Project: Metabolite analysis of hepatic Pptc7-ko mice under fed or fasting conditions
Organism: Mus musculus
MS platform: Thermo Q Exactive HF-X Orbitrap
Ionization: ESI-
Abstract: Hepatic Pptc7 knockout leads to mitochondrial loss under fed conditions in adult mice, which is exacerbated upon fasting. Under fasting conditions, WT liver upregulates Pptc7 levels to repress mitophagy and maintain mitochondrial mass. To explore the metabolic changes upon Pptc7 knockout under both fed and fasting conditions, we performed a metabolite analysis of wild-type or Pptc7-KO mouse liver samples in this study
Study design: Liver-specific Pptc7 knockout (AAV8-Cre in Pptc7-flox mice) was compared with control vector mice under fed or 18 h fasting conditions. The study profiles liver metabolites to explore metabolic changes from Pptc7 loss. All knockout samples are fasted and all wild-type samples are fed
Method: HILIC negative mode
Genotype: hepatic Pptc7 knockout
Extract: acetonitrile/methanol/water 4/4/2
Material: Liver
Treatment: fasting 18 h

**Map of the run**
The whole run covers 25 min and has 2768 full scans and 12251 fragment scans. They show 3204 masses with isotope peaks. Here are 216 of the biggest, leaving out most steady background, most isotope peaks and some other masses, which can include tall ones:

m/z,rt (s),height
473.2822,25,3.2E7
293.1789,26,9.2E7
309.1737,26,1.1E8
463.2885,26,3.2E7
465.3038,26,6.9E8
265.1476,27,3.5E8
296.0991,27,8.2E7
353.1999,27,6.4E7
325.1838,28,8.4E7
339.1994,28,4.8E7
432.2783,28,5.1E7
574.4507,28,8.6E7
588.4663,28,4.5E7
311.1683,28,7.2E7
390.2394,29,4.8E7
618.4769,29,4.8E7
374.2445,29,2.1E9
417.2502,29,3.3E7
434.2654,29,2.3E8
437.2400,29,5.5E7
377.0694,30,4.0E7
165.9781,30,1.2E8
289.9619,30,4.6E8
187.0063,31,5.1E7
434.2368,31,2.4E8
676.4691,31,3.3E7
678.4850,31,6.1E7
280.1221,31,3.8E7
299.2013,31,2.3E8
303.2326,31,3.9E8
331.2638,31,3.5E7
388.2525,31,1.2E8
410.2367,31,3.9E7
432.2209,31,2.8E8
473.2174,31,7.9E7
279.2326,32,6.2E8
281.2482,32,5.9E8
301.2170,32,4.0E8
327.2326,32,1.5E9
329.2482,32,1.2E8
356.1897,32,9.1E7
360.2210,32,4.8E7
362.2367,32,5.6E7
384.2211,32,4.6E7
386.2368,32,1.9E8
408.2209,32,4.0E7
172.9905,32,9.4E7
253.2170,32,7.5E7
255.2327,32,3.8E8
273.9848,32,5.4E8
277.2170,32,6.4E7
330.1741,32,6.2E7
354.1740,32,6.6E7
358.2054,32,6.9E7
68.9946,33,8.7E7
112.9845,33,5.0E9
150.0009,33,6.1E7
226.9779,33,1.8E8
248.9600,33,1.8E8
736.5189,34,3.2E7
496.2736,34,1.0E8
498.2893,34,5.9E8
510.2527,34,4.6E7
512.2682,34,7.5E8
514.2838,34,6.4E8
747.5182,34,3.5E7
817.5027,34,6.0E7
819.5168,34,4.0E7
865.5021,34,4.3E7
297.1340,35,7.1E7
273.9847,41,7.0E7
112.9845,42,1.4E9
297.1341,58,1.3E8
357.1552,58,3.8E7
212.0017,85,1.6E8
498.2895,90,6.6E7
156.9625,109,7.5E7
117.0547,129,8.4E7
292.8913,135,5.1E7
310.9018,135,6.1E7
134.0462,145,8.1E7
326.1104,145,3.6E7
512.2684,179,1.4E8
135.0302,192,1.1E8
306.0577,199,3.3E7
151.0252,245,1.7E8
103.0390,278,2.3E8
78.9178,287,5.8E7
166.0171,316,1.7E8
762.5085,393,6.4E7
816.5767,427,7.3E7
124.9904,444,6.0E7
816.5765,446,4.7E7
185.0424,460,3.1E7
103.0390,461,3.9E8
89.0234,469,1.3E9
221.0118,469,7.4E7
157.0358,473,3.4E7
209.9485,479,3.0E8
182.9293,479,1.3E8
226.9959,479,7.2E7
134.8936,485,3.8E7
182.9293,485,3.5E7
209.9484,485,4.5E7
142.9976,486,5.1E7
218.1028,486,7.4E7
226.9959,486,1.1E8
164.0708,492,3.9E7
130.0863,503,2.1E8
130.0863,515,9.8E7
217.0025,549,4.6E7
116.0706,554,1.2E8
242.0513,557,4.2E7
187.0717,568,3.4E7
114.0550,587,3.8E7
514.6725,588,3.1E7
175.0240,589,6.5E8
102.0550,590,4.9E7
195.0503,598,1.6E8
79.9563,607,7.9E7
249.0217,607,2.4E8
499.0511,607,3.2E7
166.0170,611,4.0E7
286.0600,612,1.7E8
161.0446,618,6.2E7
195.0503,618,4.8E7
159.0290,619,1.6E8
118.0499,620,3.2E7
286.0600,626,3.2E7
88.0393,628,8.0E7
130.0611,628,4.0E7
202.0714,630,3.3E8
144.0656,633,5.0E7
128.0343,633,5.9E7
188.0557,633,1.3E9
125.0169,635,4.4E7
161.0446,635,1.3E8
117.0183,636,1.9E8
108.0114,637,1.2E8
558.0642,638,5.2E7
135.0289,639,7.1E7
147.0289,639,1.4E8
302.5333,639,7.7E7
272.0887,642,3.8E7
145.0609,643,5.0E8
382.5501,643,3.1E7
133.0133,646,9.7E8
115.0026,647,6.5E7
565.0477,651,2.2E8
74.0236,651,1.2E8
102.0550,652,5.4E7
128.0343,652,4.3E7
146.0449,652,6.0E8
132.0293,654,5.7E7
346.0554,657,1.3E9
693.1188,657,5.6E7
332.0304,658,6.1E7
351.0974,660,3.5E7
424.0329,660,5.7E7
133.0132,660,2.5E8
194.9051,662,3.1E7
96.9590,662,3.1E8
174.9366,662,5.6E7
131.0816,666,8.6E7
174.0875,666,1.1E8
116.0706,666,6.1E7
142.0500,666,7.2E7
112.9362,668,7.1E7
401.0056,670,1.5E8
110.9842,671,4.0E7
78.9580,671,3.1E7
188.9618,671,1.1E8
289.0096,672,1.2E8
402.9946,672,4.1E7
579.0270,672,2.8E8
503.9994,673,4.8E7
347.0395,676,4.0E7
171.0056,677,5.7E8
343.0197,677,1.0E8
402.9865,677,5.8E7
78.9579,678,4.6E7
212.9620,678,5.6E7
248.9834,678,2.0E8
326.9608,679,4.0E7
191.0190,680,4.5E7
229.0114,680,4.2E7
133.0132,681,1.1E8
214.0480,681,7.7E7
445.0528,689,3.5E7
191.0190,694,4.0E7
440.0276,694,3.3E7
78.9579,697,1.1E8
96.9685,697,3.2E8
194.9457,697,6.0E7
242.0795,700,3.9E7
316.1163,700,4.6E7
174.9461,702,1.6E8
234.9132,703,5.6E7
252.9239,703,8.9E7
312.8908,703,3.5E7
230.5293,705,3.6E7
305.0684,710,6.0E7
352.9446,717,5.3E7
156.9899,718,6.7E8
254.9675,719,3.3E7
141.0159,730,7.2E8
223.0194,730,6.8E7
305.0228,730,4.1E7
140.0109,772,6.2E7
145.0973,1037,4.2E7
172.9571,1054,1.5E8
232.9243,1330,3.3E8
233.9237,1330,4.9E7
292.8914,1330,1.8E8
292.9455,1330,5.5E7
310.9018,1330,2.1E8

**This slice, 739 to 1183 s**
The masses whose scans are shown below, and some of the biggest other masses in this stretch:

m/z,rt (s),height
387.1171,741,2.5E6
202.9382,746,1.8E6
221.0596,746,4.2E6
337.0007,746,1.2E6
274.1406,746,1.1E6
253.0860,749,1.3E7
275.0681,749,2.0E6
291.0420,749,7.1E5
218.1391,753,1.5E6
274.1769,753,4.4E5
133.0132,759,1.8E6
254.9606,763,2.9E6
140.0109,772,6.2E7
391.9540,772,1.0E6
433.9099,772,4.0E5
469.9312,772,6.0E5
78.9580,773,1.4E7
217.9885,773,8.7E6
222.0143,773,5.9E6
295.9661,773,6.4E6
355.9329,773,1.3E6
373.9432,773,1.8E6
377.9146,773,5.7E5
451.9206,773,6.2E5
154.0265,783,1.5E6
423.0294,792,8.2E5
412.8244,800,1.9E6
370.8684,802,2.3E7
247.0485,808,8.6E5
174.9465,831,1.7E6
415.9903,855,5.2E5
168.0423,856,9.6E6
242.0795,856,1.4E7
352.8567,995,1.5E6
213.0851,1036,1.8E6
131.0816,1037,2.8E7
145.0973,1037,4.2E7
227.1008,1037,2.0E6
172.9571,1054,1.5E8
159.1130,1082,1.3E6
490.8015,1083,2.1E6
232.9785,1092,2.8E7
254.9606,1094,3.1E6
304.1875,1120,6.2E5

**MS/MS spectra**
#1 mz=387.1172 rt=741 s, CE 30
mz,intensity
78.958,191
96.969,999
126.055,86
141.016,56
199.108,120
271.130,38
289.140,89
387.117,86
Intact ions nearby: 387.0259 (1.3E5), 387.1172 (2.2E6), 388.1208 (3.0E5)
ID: Likely formula C12H25N2O10P ([M-H]-, ion C12H24N2O10P-). (p = 0.97).
Peak formulas, by exact mass: 78.958 O3P-; 96.969 H2O4P-; 126.055 C6H8NO2-; 387.117 C12H24N2O10P- precursor

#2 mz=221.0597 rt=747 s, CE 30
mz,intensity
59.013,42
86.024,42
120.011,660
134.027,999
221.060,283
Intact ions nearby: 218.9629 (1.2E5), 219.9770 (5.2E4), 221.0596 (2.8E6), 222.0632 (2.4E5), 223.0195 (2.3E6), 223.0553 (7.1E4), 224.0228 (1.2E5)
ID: C7H14N2O4S, seen as [M-H]-; assigned to Cystathionine, NC(CCSCC(N)C(=O)O)C(=O)O. (p = 0.96).
Ranked candidates for C7H14N2O4S [M-H]-: Cystathionine, NC(CCSCC(N)C(=O)O)C(=O)O (96%); none of these (4%)
Peak formulas, by exact mass: 59.013 C2H3O2- acetate or sugar cross-ring ion; 86.024 C3H4NO2-; 120.011 C3H6NO2S-; 134.027 C4H8NO2S-; 221.060 C7H13N2O4S- precursor

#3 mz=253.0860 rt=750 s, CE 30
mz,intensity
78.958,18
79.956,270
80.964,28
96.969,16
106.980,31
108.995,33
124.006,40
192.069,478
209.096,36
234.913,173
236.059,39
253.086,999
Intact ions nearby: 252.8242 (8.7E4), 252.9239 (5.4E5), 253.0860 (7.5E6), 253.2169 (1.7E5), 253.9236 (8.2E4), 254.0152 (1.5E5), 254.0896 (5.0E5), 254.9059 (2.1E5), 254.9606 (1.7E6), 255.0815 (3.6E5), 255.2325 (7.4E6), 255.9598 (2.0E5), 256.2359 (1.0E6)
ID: Likely formula C8H18N2O5S ([M-H]-, ion C8H17N2O5S-). (p = 0.98).
Ranked candidates for C8H18N2O5S [M-H]-: NC(CCCCNCCS(=O)(=O)O)C(=O)O (in silico) (20%); NCCCCC(NCCS(=O)(=O)O)C(=O)O (in silico) (3%); none of these (77%)
Peak formulas, by exact mass: 80.964 HO3S-; 106.980 C2H3O3S-; 108.995 C2H5O3S-; 124.006 C2H6NO3S-; 192.069 C7H14NO3S-; 209.096 C7H17N2O3S-; 236.059 C8H14NO5S-; 253.086 C8H17N2O5S- precursor

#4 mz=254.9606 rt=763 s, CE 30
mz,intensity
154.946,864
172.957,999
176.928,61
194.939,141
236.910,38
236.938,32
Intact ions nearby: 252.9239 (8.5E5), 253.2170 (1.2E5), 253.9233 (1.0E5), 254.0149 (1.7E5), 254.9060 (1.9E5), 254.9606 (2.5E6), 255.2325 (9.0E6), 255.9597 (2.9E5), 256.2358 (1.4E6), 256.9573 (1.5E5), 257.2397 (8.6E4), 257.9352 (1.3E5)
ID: Reads as inorganic or metal-containing ion. (p = 0.80) The spectrum may be mixed.

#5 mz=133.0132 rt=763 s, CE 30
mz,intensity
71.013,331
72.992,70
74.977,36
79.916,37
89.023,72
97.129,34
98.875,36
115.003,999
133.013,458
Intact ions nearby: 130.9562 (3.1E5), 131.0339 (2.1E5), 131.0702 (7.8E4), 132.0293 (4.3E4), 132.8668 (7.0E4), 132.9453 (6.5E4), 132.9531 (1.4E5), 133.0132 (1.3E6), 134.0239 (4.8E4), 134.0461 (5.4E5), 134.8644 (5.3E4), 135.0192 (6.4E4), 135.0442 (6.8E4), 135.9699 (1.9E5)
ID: Composition C4H5O5-; not identified further. (p = 0.92).
Peak formulas, by exact mass: 71.013 C3H3O2-; 72.992 C2HO3-; 89.023 C3H5O3-; 115.003 C4H3O4-; 133.013 C4H5O5- precursor

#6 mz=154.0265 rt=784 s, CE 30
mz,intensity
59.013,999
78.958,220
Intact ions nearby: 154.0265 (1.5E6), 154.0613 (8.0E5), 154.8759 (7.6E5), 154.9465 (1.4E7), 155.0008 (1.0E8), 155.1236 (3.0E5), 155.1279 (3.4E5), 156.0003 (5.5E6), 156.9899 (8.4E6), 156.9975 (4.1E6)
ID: Candidate ion formulas, none certain: C3H9NO4P-, score 0.41. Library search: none.

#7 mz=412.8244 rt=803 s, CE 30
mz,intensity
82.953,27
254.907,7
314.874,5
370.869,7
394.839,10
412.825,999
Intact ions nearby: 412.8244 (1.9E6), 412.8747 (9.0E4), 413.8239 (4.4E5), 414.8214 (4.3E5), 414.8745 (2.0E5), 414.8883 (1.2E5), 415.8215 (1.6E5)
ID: Reads as inorganic or metal-containing ion. This scan alone may not settle the call. (p = 0.78)

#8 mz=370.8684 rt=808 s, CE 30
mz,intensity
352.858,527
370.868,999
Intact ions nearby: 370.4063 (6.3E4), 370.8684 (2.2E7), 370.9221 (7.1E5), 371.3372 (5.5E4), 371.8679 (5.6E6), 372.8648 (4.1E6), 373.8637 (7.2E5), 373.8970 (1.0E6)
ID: Reads as inorganic or metal-containing ion. (p = 0.80)

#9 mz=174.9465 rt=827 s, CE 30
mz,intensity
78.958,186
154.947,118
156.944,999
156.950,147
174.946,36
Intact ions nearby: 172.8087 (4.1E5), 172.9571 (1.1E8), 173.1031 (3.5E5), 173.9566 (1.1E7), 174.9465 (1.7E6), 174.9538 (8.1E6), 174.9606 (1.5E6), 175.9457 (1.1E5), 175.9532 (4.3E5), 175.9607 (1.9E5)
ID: Reads as inorganic or metal-containing ion. (p = 0.80) The spectrum may be mixed.

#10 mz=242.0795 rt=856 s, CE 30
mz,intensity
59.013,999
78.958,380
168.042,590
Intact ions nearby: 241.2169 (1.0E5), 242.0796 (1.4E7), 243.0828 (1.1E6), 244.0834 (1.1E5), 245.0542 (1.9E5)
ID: Composition C7H17NO6P-; not identified further. (p = 0.95).
Peak formulas, by exact mass: 59.013 C2H3O2-; 78.958 O3P-; 168.042 C4H11NO4P-

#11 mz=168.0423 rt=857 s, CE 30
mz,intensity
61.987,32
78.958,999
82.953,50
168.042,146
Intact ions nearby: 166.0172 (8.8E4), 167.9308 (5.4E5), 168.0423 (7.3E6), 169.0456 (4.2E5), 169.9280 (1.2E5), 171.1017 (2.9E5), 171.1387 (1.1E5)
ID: Comes out with scan 10, whose fragments include this mass, so it may be a piece broken off in the ion source. Without that clue: Likely formula C4H12NO4P ([M-H]-, ion C4H11NO4P-). (p = 0.98).
Ranked candidates for C4H12NO4P [M-H]-: Demanyl phosphate, CN(C)CCOP(=O)(O)O (41%); (2-amino-2-methylpropyl) dihydrogen phosphate, CC(C)(N)COP(=O)(O)O (4%); none of these (55%)
Peak formulas, by exact mass: 78.958 O3P-; 168.042 C4H11NO4P- precursor

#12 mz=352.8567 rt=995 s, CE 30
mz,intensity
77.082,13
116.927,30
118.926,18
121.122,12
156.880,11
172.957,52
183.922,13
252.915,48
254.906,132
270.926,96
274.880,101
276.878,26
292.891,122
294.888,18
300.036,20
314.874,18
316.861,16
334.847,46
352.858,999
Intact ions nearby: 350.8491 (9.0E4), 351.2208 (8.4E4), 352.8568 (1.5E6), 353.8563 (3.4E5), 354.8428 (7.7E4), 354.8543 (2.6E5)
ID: Reads as inorganic or metal-containing ion. (p = 0.80)

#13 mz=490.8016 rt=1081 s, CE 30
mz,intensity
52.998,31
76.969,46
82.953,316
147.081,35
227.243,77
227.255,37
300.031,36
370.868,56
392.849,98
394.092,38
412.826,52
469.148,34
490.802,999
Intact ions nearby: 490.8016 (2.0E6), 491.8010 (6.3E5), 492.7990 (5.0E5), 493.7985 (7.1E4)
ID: Reads as inorganic or metal-containing ion. This scan alone may not settle the call. (p = 0.78)

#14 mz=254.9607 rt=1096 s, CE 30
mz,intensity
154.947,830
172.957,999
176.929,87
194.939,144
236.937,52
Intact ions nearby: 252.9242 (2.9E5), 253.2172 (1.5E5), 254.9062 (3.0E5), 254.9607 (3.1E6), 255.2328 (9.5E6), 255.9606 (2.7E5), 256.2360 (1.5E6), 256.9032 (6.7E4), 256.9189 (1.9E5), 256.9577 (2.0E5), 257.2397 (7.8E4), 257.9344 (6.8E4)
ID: Reads as inorganic or metal-containing ion. (p = 0.80) The spectrum may be mixed.

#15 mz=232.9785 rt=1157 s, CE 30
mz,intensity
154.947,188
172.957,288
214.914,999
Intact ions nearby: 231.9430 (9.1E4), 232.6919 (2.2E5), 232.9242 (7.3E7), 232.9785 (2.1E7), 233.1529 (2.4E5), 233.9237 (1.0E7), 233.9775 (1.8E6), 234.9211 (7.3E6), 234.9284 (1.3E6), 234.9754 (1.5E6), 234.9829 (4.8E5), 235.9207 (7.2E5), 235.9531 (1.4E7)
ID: Reads as inorganic or metal-containing ion. (p = 0.80) The spectrum may be mixed.

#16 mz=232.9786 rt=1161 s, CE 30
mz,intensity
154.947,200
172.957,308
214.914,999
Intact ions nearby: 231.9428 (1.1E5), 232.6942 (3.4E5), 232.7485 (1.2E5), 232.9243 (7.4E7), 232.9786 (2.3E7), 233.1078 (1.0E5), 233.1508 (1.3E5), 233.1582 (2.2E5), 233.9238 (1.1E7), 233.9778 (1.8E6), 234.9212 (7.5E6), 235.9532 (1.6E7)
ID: Reads as inorganic or metal-containing ion. (p = 0.80) The spectrum may be mixed.

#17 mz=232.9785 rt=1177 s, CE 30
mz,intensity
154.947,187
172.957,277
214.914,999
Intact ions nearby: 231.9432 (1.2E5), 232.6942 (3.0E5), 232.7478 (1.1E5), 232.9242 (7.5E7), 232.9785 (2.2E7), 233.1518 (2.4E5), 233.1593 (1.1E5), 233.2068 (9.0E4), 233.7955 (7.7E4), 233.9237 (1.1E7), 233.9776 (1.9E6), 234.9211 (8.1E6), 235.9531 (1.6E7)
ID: Reads as inorganic or metal-containing ion. (p = 0.80) The spectrum may be mixed.

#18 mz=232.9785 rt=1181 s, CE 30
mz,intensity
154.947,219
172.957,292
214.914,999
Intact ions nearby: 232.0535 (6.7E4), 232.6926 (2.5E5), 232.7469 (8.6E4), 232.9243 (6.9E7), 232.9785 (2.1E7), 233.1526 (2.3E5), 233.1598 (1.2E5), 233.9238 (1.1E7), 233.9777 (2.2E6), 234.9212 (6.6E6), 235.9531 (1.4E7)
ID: Reads as inorganic or metal-containing ion. (p = 0.80) The spectrum may be mixed.

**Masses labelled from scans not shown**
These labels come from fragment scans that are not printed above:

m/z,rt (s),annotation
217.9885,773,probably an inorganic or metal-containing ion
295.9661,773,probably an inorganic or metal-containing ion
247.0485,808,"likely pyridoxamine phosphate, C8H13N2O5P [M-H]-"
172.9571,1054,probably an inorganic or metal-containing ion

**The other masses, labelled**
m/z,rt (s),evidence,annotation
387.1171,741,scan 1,probably C12H25N2O10P [M-H]-
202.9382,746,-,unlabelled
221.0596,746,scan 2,"Cystathionine, C7H14N2O4S [M-H]-"
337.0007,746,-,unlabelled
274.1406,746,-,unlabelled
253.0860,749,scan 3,probably C8H18N2O5S [M-H]-
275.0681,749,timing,probably [M+Na-2H]- of the molecule that gives 253.0860 (C8H18N2O5S)
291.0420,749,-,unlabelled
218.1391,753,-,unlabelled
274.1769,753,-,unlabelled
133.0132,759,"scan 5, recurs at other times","C4H5O5- (perhaps background, or a peak's tail)"
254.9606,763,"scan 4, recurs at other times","probably an inorganic or metal-containing ion (perhaps background, or a peak's tail)"
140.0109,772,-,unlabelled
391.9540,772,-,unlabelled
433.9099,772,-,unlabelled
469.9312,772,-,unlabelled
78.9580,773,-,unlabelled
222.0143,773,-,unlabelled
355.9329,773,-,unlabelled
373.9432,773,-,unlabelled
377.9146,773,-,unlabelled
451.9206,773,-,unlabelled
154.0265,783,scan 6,unlabelled
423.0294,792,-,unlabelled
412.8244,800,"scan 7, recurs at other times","probably an inorganic or metal-containing ion (perhaps background, or a peak's tail)"
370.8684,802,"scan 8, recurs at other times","probably an inorganic or metal-containing ion (perhaps background, or a peak's tail)"
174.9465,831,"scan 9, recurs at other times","probably an inorganic or metal-containing ion (perhaps background, or a peak's tail)"
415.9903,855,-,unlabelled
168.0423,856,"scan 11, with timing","C4H11NO4P-, probably an in-source fragment of the molecule that gives 242.0795 (C7H17NO6P-)"
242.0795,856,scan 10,C7H17NO6P-
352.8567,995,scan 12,probably an inorganic or metal-containing ion
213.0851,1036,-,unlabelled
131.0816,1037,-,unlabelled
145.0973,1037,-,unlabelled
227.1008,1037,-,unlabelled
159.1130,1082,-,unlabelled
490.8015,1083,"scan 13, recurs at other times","probably an inorganic or metal-containing ion (perhaps background, or a peak's tail)"
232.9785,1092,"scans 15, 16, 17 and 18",probably an inorganic or metal-containing ion
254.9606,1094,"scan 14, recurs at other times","probably an inorganic or metal-containing ion (perhaps background, or a peak's tail)"
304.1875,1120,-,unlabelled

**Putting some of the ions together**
- At 749 s, 2 masses probably come from one molecule, C8H18N2O5S: 253.0860 [M-H]- and 275.0681 [M+Na-2H]-.